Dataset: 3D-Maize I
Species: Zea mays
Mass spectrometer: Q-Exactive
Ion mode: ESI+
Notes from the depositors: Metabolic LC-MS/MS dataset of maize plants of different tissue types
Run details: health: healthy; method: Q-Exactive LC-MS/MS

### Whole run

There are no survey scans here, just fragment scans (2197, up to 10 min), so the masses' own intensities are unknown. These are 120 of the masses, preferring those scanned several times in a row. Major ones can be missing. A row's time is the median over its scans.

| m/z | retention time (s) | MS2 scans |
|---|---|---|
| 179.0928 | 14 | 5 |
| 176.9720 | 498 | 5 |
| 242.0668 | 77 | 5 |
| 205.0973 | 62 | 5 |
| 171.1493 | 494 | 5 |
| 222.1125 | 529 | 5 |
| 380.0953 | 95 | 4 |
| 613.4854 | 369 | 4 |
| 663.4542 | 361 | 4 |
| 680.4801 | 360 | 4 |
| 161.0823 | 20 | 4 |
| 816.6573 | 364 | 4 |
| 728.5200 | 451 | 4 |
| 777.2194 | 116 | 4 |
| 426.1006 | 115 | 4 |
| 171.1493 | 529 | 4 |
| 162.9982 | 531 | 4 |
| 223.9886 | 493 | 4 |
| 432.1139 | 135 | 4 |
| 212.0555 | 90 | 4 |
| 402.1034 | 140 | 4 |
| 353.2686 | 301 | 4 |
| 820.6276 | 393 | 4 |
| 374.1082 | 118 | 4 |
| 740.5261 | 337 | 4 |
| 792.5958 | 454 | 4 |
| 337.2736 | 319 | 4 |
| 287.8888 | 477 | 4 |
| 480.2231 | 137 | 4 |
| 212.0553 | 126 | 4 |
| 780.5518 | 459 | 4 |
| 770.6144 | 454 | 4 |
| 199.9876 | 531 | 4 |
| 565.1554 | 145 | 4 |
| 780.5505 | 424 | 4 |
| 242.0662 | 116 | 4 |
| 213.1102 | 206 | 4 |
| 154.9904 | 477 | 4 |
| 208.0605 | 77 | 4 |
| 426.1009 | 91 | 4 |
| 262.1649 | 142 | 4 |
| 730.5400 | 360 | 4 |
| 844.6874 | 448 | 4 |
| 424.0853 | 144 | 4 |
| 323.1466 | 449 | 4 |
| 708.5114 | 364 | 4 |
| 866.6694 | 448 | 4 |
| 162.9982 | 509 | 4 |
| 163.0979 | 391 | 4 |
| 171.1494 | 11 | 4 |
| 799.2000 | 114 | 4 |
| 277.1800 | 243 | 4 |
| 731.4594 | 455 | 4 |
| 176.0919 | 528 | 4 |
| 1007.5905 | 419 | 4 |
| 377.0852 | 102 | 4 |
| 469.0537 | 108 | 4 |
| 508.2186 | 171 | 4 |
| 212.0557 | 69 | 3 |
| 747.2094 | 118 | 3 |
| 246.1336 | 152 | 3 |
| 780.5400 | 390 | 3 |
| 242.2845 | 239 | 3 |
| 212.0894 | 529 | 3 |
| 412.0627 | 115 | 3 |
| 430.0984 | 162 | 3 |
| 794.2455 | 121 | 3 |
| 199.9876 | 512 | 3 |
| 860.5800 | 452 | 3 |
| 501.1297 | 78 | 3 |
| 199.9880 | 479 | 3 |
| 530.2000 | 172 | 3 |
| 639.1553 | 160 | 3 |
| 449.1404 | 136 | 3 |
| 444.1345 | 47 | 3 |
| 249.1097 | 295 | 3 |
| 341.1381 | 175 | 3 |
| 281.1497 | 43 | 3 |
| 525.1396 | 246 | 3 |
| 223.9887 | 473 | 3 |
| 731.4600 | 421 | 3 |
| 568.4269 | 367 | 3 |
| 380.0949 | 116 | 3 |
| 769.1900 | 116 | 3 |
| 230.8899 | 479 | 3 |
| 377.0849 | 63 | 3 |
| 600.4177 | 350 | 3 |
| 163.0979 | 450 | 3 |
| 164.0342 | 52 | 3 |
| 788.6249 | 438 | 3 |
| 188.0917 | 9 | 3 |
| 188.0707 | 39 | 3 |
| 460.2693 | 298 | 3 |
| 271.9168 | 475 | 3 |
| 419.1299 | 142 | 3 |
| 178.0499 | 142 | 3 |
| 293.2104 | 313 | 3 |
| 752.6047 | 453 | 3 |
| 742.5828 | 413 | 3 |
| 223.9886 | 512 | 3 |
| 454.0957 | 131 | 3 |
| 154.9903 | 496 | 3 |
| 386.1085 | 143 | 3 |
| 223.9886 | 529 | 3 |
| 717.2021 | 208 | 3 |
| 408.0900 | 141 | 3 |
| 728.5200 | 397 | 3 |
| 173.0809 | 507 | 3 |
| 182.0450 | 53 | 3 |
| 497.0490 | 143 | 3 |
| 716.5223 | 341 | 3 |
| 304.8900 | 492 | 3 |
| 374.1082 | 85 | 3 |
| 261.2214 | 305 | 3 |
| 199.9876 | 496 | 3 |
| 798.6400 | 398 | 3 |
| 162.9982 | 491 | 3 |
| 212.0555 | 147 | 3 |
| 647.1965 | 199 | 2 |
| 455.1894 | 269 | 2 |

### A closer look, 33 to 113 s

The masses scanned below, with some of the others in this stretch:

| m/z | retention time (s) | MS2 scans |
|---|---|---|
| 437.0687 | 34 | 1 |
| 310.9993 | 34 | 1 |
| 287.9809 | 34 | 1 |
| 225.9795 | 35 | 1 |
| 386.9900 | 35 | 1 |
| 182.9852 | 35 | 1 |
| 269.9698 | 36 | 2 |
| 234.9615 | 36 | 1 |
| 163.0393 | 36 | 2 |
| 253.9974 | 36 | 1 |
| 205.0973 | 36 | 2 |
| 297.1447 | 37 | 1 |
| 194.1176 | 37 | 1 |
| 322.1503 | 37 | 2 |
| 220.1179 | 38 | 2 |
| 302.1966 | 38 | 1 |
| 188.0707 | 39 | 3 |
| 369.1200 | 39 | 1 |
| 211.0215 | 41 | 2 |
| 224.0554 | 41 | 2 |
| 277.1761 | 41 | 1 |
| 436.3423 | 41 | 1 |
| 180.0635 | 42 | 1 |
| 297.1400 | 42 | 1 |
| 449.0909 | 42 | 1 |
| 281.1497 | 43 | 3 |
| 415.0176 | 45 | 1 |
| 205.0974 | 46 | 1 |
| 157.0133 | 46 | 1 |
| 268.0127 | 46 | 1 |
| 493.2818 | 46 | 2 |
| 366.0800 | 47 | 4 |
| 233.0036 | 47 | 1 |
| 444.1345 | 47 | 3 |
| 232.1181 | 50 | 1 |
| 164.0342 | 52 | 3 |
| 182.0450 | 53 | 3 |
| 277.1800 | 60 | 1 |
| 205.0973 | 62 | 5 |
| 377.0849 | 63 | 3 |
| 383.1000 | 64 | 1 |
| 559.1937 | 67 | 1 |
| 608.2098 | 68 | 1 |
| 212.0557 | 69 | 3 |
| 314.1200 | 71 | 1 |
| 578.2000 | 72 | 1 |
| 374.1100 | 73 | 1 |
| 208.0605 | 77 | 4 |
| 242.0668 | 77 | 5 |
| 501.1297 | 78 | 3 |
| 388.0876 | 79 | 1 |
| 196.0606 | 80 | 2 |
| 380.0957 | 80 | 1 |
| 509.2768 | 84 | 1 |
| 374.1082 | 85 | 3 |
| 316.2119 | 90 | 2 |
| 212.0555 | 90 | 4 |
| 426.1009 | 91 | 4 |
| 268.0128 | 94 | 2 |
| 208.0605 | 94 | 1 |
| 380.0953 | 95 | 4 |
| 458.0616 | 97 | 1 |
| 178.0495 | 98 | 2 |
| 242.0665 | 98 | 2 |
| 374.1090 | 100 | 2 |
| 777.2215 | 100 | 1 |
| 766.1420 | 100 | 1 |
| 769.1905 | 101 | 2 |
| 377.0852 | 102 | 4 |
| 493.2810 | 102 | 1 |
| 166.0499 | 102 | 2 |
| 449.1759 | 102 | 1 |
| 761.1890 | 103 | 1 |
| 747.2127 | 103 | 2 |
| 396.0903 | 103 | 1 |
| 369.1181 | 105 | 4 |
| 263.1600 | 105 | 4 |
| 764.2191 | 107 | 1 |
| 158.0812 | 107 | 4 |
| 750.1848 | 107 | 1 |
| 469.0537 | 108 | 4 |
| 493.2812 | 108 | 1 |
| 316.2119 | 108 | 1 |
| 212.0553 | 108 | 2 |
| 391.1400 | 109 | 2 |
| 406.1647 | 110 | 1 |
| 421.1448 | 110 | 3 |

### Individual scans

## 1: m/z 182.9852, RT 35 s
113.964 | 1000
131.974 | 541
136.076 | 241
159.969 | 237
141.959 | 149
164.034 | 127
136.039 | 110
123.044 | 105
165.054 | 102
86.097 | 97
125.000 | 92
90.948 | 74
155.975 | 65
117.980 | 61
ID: Likely iron adduct ion: FeC5H7N2O2+.

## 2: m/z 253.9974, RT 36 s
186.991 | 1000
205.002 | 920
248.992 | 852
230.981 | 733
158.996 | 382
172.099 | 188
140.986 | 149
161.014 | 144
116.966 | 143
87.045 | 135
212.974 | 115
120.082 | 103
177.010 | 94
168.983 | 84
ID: Reads as metal adduct ion. This scan alone may not settle the call.

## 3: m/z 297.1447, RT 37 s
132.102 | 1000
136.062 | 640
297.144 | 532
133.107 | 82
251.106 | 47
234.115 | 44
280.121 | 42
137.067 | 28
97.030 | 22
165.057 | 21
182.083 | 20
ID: Likely formula C14H20N2O5 ([M+H]+, ion C14H21N2O5+). This scan alone may not settle the call.
Candidates for C14H20N2O5 [M+H]+, with the chance of each:
NCCCC(NC(Cc1ccc(O)cc1)C(=O)O)C(=O)O 29%
something else 71%
Peak formulas, by exact mass:
132.102 C6H14NO2+
297.144 C14H21N2O5+ precursor

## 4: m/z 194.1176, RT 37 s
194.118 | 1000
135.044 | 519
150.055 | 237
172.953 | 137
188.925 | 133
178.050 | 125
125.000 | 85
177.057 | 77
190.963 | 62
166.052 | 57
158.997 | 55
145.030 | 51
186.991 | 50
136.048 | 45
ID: Likely formula C11H15NO2 ([M+H]+, ion C11H16NO2+).
Peak formulas, by exact mass:
135.044 C8H7O2+ loss of C3H9N
150.055 C8H8NO2+ loss of C3H8
194.118 C11H16NO2+ precursor

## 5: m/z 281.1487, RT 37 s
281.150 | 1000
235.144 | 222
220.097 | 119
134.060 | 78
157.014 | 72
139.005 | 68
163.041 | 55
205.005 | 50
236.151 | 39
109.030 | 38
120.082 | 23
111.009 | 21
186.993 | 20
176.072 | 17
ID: Best ion formula, uncertain: C14H21N2O4+. This scan alone may not settle the call.
Peak formulas, by exact mass:
111.009 C5H3O3+
120.082 C8H10N+
134.060 C8H8NO+
176.072 C10H10NO2+
220.097 C12H14NO3+ loss of C2H7NO
235.144 C13H19N2O2+ loss of CH2O2
281.150 C14H21N2O4+ precursor

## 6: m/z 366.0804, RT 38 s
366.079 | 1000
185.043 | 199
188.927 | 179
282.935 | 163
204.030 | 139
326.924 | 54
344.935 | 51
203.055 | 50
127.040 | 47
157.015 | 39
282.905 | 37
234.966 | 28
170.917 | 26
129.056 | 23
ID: Best ion formula, uncertain: C14H17NNaO9+. This scan alone may not settle the call.

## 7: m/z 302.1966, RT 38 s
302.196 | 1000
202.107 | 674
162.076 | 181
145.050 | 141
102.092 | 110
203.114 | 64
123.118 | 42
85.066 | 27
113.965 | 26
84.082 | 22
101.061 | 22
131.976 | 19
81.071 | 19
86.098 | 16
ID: Likely formula C15H27NO5 ([M+H]+, ion C15H28NO5+). This scan alone may not settle the call.
Candidates for C15H27NO5 [M+H]+, with the chance of each:
CC1(C)CC(O)CC(C)(C)N1CCOC(=O)CCC(=O)O 42%
something else 58%
Peak formulas, by exact mass:
102.092 C5H12NO+
123.118 C9H15+
145.050 C6H9O4+
162.076 C6H12NO4+
202.107 C9H16NO4+
302.196 C15H28NO5+ precursor

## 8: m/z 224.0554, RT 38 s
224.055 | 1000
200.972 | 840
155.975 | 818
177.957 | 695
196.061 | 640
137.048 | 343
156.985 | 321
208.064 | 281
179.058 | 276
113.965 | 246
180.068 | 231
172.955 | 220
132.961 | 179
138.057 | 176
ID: Best ion formula, uncertain: C10H10NO5+. This scan alone may not settle the call. Much of the strong signal is not assigned to this ion.

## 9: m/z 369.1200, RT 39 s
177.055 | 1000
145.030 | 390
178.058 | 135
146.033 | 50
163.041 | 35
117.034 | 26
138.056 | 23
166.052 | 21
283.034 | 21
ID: Likely formula C17H20O9 ([M+H]+, ion C17H21O9+). This scan alone may not settle the call.
Candidates for C17H20O9 [M+H]+, with the chance of each:
4-Feruloylquinic acid, COc1cc(C=CC(=O)OC2C(O)CC(O)(C(=O)O)CC2O)ccc1O 8%
3-O-Feruloylquinic acid, COc1cc(C=CC(=O)OC2CC(O)(C(=O)O)CC(O)C2O)ccc1O 6%
COc1ccc(C=CC(=O)OC2C(O)CC(O)(C(=O)O)CC2O)cc1O 3%
something else 83%
Peak formulas, by exact mass:
177.055 C10H9O3+

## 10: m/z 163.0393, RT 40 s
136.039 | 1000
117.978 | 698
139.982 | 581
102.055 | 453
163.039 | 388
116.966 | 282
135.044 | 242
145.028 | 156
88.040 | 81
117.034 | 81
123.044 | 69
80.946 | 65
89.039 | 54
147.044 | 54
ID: Best ion formula, uncertain: C9H7O3+. Much of the strong signal is not assigned to this ion.

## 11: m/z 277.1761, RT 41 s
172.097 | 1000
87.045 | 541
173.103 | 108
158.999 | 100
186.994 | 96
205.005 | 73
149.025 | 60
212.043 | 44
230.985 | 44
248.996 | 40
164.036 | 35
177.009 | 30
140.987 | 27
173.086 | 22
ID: Best ion formula, uncertain: C12H25N2O5+. This scan alone may not settle the call.
Peak formulas, by exact mass:
87.045 C4H7O2+
172.097 C8H14NO3+

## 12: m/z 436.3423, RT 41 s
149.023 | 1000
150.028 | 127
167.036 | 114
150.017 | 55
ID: Likely formula C26H42O4 ([M+NH4]+, ion C26H46NO4+).
Candidates for C26H42O4 [M+NH4]+, with the chance of each:
Dinonyl phthalate, CCCCCCCCCOC(=O)c1ccccc1C(=O)OCCCCCCCCC 10%
dinonan-2-yl benzene-1,3-dicarboxylate, CCCCCCCC(C)OC(=O)c1cccc(C(=O)OC(C)CCCCCCC)c1 3%
Di(2,6-dimethyl-4-heptyl) phthalate, CC(C)CC(CC(C)C)OC(=O)c1ccccc1C(=O)OC(CC(C)C)CC(C)C 3%
something else 84%
Peak formulas, by exact mass:
149.023 C8H5O3+

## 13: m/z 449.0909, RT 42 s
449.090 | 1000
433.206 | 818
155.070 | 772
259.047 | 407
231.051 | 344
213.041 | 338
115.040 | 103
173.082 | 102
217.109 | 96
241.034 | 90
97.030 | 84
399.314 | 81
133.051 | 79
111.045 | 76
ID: Best ion formula, uncertain: C15H22NaO14+.
Peak formulas, by exact mass:
111.045 C6H7O2+
115.040 C5H7O3+
133.051 C5H9O4+
155.070 C8H11O3+
173.082 C8H13O4+
213.041 C9H9O6+
231.051 C9H11O7+
241.034 C10H9O7+
259.047 C10H11O8+
449.090 C15H22NaO14+ precursor

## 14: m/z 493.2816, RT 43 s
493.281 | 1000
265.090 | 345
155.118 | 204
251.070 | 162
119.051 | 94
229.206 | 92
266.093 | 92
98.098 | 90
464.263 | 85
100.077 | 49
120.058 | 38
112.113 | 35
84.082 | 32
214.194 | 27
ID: [M+H]+ of C28H36N4O4; a weak lead is O=C1C2c3cc(ccc3OC2c2ccc(O)cc2)C2CC(O)=NCCCN1CCCCNCCCN2 or something close to it.
Candidates for C28H36N4O4 [M+H]+, with the chance of each:
O=C1C2c3cc(ccc3OC2c2ccc(O)cc2)C2CC(O)=NCCCN1CCCCNCCCN2 35%
O=C1CC2NCCCNCCCCN(CCCN1)C(=O)C=Cc1ccc(O)c(c1)Oc1ccc2cc1 12%
O=C1CC2NCCCNCCCCN(CCCN1)C(=O)C1c3c(cccc32)OC1c1ccc(O)cc1 11%
O=C1CC2NCCCCNCCCN(CCCN1)C(=O)C1c3cc2ccc3OC1c1ccc(O)cc1 6%
something else 36%
Peak formulas, by exact mass:
100.077 C5H10NO+
112.113 C7H14N+
155.118 C8H15N2O+
251.070 C16H11O3+
265.090 C20H11N+•
493.281 C28H37N4O4+ precursor

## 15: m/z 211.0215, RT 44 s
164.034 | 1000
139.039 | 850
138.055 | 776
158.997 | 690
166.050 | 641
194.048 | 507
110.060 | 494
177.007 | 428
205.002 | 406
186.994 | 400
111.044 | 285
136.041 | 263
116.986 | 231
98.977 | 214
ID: Ion formula C7H8NaO6+; adduct and structure open. Another ion of the same compound would help confirm this. Much of the strong signal is not assigned to this ion.

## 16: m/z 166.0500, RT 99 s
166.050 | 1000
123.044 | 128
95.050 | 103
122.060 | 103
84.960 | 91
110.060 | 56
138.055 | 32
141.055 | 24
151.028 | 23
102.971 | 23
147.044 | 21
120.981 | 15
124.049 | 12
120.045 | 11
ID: Likely formula C8H7NO3 ([M+H]+, ion C8H8NO3+). This scan alone may not settle the call.
Candidates for C8H7NO3 [M+H]+, with the chance of each:
Coixol, COc1ccc2nc(O)oc2c1 26%
5-methoxy-3H-1,3-benzoxazol-2-one, COc1ccc2oc(=O)[nH]c2c1 5%
something else 69%
Peak formulas, by exact mass:
95.050 C6H7O+ loss of C2HNO2
110.060 C6H8NO+ loss of C2O2
120.045 C7H6NO+ loss of CH2O2
122.060 C7H8NO+ loss of CO2
123.044 C7H7O2+ loss of HNCO
138.055 C7H8NO2+ loss of CO
166.050 C8H8NO3+ precursor

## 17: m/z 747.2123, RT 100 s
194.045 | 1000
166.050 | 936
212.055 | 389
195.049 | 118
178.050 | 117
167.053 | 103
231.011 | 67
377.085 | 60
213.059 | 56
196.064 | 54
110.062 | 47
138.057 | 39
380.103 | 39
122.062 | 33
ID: Best ion formula, uncertain: C30H39N2O20+. Class: Organooxygen compounds.
Peak formulas, by exact mass:
166.050 C8H8NO3+
178.050 C9H8NO3+
194.045 C9H8NO4+
212.055 C9H10NO5+
231.011 C3H7N2O10+
377.085 C13H17N2O11+

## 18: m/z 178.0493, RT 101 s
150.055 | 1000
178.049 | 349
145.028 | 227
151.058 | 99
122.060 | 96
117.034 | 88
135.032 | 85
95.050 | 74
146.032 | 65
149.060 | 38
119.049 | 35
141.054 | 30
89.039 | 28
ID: Likely formula C9H7NO3 ([M+H]+, ion C9H8NO3+).
Candidates for C9H7NO3 [M+H]+, with the chance of each:
5-Methoxyisatin, COc1ccc2c(c1)C(=O)C(=O)N2 18%
something else 82%
Peak formulas, by exact mass:
95.050 C6H7O+ loss of C3HNO2
117.034 C8H5O+ loss of CH3NO2
122.060 C7H8NO+ loss of C2O2
150.055 C8H8NO2+ loss of CO
178.049 C9H8NO3+ precursor

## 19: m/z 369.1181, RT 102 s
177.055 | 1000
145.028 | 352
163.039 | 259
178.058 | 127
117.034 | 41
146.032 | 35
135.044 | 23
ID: Tentatively 3-O-Feruloylquinic acid, COc1cc(C=CC(=O)OC2CC(O)(C(=O)O)CC(O)C2O)ccc1O (C17H20O9, [M+H]+). Class: Organooxygen compounds.
Candidates for C17H20O9 [M+H]+, with the chance of each:
3-O-Feruloylquinic acid, COc1cc(C=CC(=O)OC2CC(O)(C(=O)O)CC(O)C2O)ccc1O 69%
COc1ccc(C=CC(=O)OC2CC(O)(C(=O)O)CC(O)C2O)cc1O 8%
4-Feruloylquinic acid, COc1cc(C=CC(=O)OC2C(O)CC(O)(C(=O)O)CC2O)ccc1O 4%
something else 19%
Peak formulas, by exact mass:
117.034 C8H5O+
145.028 C9H5O2+
163.039 C9H7O3+
177.055 C10H9O3+

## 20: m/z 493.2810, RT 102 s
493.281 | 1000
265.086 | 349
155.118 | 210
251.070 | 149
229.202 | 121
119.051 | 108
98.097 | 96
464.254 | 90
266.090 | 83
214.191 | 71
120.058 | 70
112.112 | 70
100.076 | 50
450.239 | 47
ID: [M+H]+ of C28H36N4O4; a weak lead is O=C1C2c3cc(ccc3OC2c2ccc(O)cc2)C2CC(O)=NCCCN1CCCCNCCCN2 or something close to it. Class: 2-arylbenzofuran flavonoids.
Candidates for C28H36N4O4 [M+H]+, with the chance of each:
O=C1C2c3cc(ccc3OC2c2ccc(O)cc2)C2CC(O)=NCCCN1CCCCNCCCN2 35%
O=C1CC2NCCCNCCCCN(CCCN1)C(=O)C=Cc1ccc(O)c(c1)Oc1ccc2cc1 12%
O=C1CC2NCCCNCCCCN(CCCN1)C(=O)C1c3c(cccc32)OC1c1ccc(O)cc1 11%
O=C1CC2NCCCCNCCCN(CCCN1)C(=O)C1c3cc2ccc3OC1c1ccc(O)cc1 6%
something else 36%
Peak formulas, by exact mass:
98.097 C6H12N+
100.076 C5H10NO+
112.112 C7H14N+
120.058 C8H8O+•
155.118 C8H15N2O+
214.191 C11H24N3O+
229.202 C11H25N4O+
251.070 C16H11O3+
265.086 C17H13O3+
450.239 C26H32N3O4+ loss of C2H5N
464.254 C27H34N3O4+ loss of CH3N
493.281 C28H37N4O4+ precursor

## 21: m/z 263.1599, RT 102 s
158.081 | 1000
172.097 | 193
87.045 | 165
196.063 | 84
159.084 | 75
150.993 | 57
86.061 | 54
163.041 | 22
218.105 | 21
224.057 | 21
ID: Best ion formula, uncertain: C11H23N2O5+.
Candidates, with the chance of each:
NCCOCCOCCNC(=O)CCCC(=O)O as [M+H]+ 6%
2-(butanoylamino)-5-ethoxy-5-oxopentanoic acid, CCCC(=O)NC(CCC(=O)OCC)C(=O)O as [M+NH4]+ 6%
something else 88%
Peak formulas, by exact mass:
87.045 C4H7O2+
158.081 C7H12NO3+
172.097 C8H14NO3+ loss of C3H9NO2

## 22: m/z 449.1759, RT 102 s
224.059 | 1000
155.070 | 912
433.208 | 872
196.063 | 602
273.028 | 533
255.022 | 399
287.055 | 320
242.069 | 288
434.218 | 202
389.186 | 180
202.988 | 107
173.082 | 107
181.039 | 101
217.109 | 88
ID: Likely formula C18H25NO11 ([M+NH4]+, ion C18H29N2O11+). This scan alone may not settle the call.
Peak formulas, by exact mass:
155.070 C8H11O3+
196.063 C12H8N2O+•
224.059 C13H8N2O2+•
242.069 C13H10N2O3+•
287.055 C15H11O6+

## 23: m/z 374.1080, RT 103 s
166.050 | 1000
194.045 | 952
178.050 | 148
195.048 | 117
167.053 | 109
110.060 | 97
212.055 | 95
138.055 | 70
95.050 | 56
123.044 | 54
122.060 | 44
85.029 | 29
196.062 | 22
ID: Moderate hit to DIMBOA + O-Hex, COc1ccc2c(c1)OC(OC1OC(CO)C(O)C(O)C1O)C(=O)N2O; C15H19NO10 as [M+H]+. The formula is firmer than the structure.
Peak formulas, by exact mass:
85.029 C4H5O2+
95.050 C6H7O+
110.060 C6H8NO+
122.060 C7H8NO+
138.055 C7H8NO2+
166.050 C8H8NO3+
178.050 C9H8NO3+
194.045 C9H8NO4+
212.055 C9H10NO5+

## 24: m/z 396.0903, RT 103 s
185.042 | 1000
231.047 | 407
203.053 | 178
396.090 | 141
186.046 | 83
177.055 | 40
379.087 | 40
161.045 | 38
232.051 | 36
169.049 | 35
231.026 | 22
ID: [M+Na]+ of C15H19NO10; probably DIMBOA + O-Hex, COc1ccc2c(c1)OC(OC1OC(CO)C(O)C(O)C1O)C(=O)N2O or a near isomer.
Peak formulas, by exact mass:
177.055 C10H9O3+
185.042 C6H10NaO5+
203.053 C6H12NaO6+
231.047 C7H12NaO7+
396.090 C15H19NNaO10+ precursor

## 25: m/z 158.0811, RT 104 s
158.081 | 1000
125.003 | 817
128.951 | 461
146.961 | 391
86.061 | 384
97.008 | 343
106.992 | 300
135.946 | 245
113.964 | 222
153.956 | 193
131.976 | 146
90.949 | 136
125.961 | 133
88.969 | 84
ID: Ion formula C7H12NO3+; adduct and structure open. Another ion of the same compound would help confirm this. Much of the strong signal is not assigned to this ion.

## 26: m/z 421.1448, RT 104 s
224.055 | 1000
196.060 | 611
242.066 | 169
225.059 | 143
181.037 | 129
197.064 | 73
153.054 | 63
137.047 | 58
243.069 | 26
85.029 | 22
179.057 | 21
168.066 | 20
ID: [M+NH4]+ of C16H21NO11; probably COc1ccc2c(c1OC)OC(OC1OC(CO)C(O)C(O)C1O)C(=O)N2O or a near isomer. Class: Organooxygen compounds.
Peak formulas, by exact mass:
153.054 C8H9O3+
181.037 C8H7NO4+•
196.060 C9H10NO4+
224.055 C10H10NO5+
242.066 C10H12NO6+

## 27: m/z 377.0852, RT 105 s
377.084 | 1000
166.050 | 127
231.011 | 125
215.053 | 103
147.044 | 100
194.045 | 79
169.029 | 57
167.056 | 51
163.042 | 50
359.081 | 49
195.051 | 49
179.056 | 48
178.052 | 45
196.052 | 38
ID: Best ion formula, uncertain: C16H18NaO9+.
Peak formulas, by exact mass:
147.044 C9H7O2+
179.056 C6H11O6+
195.051 C6H11O7+
196.052 C13H8O2+•
215.053 C7H12NaO6+
231.011 C6H8NaO8+
377.084 C16H18NaO9+ precursor

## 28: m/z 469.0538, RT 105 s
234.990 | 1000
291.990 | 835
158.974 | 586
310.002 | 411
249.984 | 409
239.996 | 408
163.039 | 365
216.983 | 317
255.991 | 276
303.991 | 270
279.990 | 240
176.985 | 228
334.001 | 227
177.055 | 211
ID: Reads as metal adduct ion.

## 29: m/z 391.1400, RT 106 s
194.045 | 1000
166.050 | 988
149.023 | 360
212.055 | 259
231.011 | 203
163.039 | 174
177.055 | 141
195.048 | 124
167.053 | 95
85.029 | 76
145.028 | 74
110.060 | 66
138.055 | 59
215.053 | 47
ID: Best ion formula, uncertain: C20H23O8+. The call may need more than this one scan. Much of the strong signal is not assigned to this ion.

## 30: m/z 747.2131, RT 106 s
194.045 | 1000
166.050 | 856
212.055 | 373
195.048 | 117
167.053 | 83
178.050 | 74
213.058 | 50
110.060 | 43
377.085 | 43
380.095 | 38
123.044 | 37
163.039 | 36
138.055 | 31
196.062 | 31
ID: Appears at about the same time as scan 23, and the two masses fit one molecule, C15H19NO10, as [M+H]+ there and [2M+H]+ here. The ion is then C30H39N2O20+.
Peak formulas, by exact mass:
110.060 C6H8NO+
166.050 C8H8NO3+
178.050 C9H8NO3+
194.045 C9H8NO4+
212.055 C9H10NO5+
377.085 C13H17N2O11+

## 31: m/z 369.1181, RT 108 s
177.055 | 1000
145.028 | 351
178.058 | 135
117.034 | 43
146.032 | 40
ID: Tentatively 3-O-Feruloylquinic acid, COc1cc(C=CC(=O)OC2CC(O)(C(=O)O)CC(O)C2O)ccc1O (C17H20O9, [M+H]+). Class: Organooxygen compounds.
Candidates for C17H20O9 [M+H]+, with the chance of each:
3-O-Feruloylquinic acid, COc1cc(C=CC(=O)OC2CC(O)(C(=O)O)CC(O)C2O)ccc1O 68%
COc1ccc(C=CC(=O)OC2CC(O)(C(=O)O)CC(O)C2O)cc1O 8%
4-Feruloylquinic acid, COc1cc(C=CC(=O)OC2C(O)CC(O)(C(=O)O)CC2O)ccc1O 4%
something else 20%
Peak formulas, by exact mass:
117.034 C8H5O+
145.028 C9H5O2+
177.055 C10H9O3+

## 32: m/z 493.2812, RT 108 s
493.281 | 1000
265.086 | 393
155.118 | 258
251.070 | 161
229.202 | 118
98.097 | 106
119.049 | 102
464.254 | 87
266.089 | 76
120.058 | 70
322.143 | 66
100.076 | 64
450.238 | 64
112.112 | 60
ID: [M+H]+ of C28H36N4O4; a weak lead is O=C1C2c3cc(ccc3OC2c2ccc(O)cc2)C2CC(O)=NCCCN1CCCCNCCCN2 or something close to it. Class: 2-arylbenzofuran flavonoids.
Candidates for C28H36N4O4 [M+H]+, with the chance of each:
O=C1C2c3cc(ccc3OC2c2ccc(O)cc2)C2CC(O)=NCCCN1CCCCNCCCN2 35%
O=C1CC2NCCCNCCCCN(CCCN1)C(=O)C=Cc1ccc(O)c(c1)Oc1ccc2cc1 12%
O=C1CC2NCCCNCCCCN(CCCN1)C(=O)C1c3c(cccc32)OC1c1ccc(O)cc1 11%
O=C1CC2NCCCCNCCCN(CCCN1)C(=O)C1c3cc2ccc3OC1c1ccc(O)cc1 6%
something else 36%
Peak formulas, by exact mass:
98.097 C6H12N+
100.076 C5H10NO+
112.112 C7H14N+
119.049 C8H7O+
120.058 C8H8O+•
155.118 C8H15N2O+
229.202 C11H25N4O+
251.070 C16H11O3+
265.086 C17H13O3+
450.238 C26H32N3O4+ loss of C2H5N
464.254 C27H34N3O4+ loss of CH3N
493.281 C28H37N4O4+ precursor

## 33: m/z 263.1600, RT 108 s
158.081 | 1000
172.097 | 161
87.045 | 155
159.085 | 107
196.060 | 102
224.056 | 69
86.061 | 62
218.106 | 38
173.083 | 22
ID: Best ion formula, uncertain: C11H23N2O5+.
Candidates, with the chance of each:
NCCOCCOCCNC(=O)CCCC(=O)O as [M+H]+ 6%
2-(butanoylamino)-5-ethoxy-5-oxopentanoic acid, CCCC(=O)NC(CCC(=O)OCC)C(=O)O as [M+NH4]+ 6%
something else 88%
Peak formulas, by exact mass:
87.045 C4H7O2+
158.081 C7H12NO3+
172.097 C8H14NO3+ loss of C3H9NO2

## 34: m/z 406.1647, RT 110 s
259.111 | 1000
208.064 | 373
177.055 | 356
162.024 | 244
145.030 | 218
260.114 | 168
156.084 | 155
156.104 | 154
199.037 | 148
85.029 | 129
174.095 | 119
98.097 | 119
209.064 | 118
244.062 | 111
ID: Likely formula C16H27N3O7S ([M+H]+, ion C16H28N3O7S+). This scan alone may not settle the call.
Candidates for C16H27N3O7S [M+H]+, with the chance of each:
CCCC(CC=O)SCC(NC(=O)CCC(N)C(=O)O)C(=O)NCC(=O)O 30%
something else 70%
Peak formulas, by exact mass:
85.029 C4H5O2+
98.097 C6H12N+
156.084 C8H14NS+
162.024 C8H6N2S+•
174.095 C8H16NOS+
177.055 C10H9O3+
209.064 C11H13O2S+
259.111 C11H19N2O3S+

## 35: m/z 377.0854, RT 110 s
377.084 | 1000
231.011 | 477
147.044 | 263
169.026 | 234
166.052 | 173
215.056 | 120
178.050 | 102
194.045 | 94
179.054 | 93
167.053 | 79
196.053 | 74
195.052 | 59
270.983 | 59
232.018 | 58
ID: Tentatively Chlorogenic Acid, O=C(C=Cc1ccc(O)c(O)c1)OC1CC(O)(C(=O)O)CC(O)C1O (C16H18O9, [M+Na]+). Class: Organooxygen compounds.
Candidates for C16H18O9 [M+Na]+, with the chance of each:
Chlorogenic Acid, O=C(C=Cc1ccc(O)c(O)c1)OC1CC(O)(C(=O)O)CC(O)C1O 59%
Cryptochlorogenic acid, O=C(C=Cc1ccc(O)c(O)c1)OC1C(O)CC(O)(C(=O)O)CC1O 9%
1-Caffeoylquinic acid, O=C(C=Cc1ccc(O)c(O)c1)OC1(C(=O)O)CC(O)C(O)C(O)C1 3%
something else 29%
Peak formulas, by exact mass:
147.044 C9H7O2+
169.026 C9H6NaO2+
196.053 C13H8O2+•
215.056 C9H11O6+
231.011 C6H8NaO8+
377.084 C16H18NaO9+ precursor

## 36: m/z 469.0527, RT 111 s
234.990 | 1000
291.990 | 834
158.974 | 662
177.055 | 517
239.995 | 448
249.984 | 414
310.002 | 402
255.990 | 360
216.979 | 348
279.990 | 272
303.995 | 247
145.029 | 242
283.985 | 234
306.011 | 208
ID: Reads as metal adduct ion.

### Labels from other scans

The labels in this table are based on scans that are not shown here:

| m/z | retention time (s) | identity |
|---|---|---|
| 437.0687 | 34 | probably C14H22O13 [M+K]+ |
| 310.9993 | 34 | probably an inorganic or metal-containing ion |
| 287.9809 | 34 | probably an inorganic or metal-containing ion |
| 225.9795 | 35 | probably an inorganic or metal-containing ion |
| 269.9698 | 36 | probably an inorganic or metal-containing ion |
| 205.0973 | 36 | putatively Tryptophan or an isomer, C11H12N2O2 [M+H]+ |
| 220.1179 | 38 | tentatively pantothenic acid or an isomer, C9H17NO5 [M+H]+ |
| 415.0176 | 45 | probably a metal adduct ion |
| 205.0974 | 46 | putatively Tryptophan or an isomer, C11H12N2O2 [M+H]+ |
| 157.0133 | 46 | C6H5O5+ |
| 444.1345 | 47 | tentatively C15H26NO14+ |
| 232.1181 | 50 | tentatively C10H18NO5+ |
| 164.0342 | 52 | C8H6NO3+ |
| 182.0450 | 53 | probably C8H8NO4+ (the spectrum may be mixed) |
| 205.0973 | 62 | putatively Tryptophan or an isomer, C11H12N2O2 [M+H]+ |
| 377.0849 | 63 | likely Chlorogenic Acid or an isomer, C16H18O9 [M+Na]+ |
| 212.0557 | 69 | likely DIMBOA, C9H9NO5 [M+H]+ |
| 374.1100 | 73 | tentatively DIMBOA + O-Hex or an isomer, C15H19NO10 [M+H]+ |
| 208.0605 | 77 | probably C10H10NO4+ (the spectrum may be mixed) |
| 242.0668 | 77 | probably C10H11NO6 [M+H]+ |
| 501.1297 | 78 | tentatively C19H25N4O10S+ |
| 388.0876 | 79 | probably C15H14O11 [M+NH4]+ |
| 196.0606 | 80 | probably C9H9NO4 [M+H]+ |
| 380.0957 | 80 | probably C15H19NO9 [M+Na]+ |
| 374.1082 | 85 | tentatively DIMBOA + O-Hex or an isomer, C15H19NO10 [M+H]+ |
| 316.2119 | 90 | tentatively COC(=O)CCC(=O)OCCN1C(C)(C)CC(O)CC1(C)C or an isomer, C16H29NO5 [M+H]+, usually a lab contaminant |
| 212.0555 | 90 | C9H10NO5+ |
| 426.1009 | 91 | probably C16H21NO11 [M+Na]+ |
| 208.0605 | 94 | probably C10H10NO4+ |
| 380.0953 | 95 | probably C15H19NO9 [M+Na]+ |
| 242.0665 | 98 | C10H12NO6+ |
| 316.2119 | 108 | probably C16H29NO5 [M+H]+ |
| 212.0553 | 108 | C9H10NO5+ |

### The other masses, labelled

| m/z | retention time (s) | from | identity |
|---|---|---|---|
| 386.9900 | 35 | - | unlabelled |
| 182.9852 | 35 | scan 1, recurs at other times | probably an iron adduct ion (perhaps background, or a peak's tail) |
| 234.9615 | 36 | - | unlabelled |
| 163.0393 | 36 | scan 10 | tentatively C9H7O3+ (the spectrum may be mixed) |
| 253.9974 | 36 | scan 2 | probably a metal adduct ion |
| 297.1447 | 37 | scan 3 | probably C14H20N2O5 [M+H]+ |
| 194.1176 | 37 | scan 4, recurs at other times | probably C11H15NO2 [M+H]+ (perhaps background, or a peak's tail) |
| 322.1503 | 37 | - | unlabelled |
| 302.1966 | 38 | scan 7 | probably C15H27NO5 [M+H]+ |
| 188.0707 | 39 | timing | probably [M+H-NH3]+ of the molecule that gives 205.0973 (putatively Tryptophan or an isomer) |
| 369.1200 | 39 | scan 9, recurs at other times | probably C17H20O9 [M+H]+ (perhaps background, or a peak's tail) |
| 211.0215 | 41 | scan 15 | probably C7H8NaO6+ (the spectrum may be mixed) |
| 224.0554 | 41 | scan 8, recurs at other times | tentatively C10H10NO5+ (the spectrum may be mixed) (perhaps background, or a peak's tail) |
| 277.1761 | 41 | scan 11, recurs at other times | tentatively C12H25N2O5+ (perhaps background, or a peak's tail) |
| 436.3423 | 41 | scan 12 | probably C26H42O4 [M+NH4]+ |
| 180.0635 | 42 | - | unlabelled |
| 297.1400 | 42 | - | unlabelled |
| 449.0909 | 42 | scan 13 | tentatively C15H22NaO14+ |
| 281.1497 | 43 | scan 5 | tentatively C14H21N2O4+ |
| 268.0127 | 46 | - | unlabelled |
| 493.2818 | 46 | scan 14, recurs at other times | tentatively O=C1C2c3cc(ccc3OC2c2ccc(O)cc2)C2CC(O)=NCCCN1CCCCNCCCN2 or an isomer, C28H36N4O4 [M+H]+ (perhaps background, or a peak's tail) |
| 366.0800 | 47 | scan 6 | tentatively C14H17NNaO9+ |
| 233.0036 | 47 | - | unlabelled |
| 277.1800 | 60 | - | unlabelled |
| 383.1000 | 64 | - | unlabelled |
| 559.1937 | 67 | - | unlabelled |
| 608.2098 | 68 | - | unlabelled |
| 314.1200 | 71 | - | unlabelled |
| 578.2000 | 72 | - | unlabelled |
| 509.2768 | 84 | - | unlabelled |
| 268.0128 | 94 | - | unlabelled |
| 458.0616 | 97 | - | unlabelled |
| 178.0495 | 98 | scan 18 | probably C9H7NO3 [M+H]+ |
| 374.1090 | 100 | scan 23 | tentatively DIMBOA + O-Hex or an isomer, C15H19NO10 [M+H]+ |
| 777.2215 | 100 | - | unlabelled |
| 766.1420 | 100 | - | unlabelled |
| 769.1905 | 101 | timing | probably [2M+Na]+ of the molecule that gives 374.1090 (tentatively DIMBOA + O-Hex or an isomer) |
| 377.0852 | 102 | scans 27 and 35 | tentatively Chlorogenic Acid, C16H18O9 [M+Na]+ |
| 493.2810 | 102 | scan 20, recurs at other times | tentatively O=C1C2c3cc(ccc3OC2c2ccc(O)cc2)C2CC(O)=NCCCN1CCCCNCCCN2 or an isomer, C28H36N4O4 [M+H]+ (perhaps background, or a peak's tail) |
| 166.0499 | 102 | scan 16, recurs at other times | probably C8H7NO3 [M+H]+ (perhaps background, or a peak's tail) |
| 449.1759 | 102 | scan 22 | probably C18H25NO11 [M+NH4]+ |
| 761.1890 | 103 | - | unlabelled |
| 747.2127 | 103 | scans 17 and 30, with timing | probably [2M+H]+ of the molecule that gives 374.1090 (tentatively DIMBOA + O-Hex or an isomer) |
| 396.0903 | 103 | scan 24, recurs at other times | likely DIMBOA + O-Hex or an isomer, C15H19NO10 [M+Na]+ (perhaps background, or a peak's tail) |
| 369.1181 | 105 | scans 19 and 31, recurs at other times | tentatively 3-O-Feruloylquinic acid, C17H20O9 [M+H]+ (perhaps background, or a peak's tail) |
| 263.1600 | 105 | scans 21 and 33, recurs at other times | tentatively C11H23N2O5+ (perhaps background, or a peak's tail) |
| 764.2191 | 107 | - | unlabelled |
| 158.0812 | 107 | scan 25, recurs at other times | probably C7H12NO3+ (the spectrum may be mixed) (perhaps background, or a peak's tail) |
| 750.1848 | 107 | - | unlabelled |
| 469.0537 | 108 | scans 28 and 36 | probably a metal adduct ion |
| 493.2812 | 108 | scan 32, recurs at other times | tentatively O=C1C2c3cc(ccc3OC2c2ccc(O)cc2)C2CC(O)=NCCCN1CCCCNCCCN2 or an isomer, C28H36N4O4 [M+H]+ (perhaps background, or a peak's tail) |
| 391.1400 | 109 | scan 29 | tentatively C20H23O8+ (the spectrum may be mixed) |
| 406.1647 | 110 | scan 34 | probably C16H27N3O7S [M+H]+ |
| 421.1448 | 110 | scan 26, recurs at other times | likely COc1ccc2c(c1OC)OC(OC1OC(CO)C(O)C(O)C1O)C(=O)N2O or an isomer, C16H21NO11 [M+NH4]+ (perhaps background, or a peak's tail) |

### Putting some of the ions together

- At 36 s, 2 masses probably come from one molecule, putatively Tryptophan or an isomer (C11H12N2O2): 205.0973 [M+H]+ and 188.0707 [M+H-NH3]+.
- At 100 s, 3 masses probably come from one molecule, tentatively DIMBOA + O-Hex or an isomer (C15H19NO10): 374.1090 [M+H]+, 747.2127 [2M+H]+ and 769.1905 [2M+Na]+.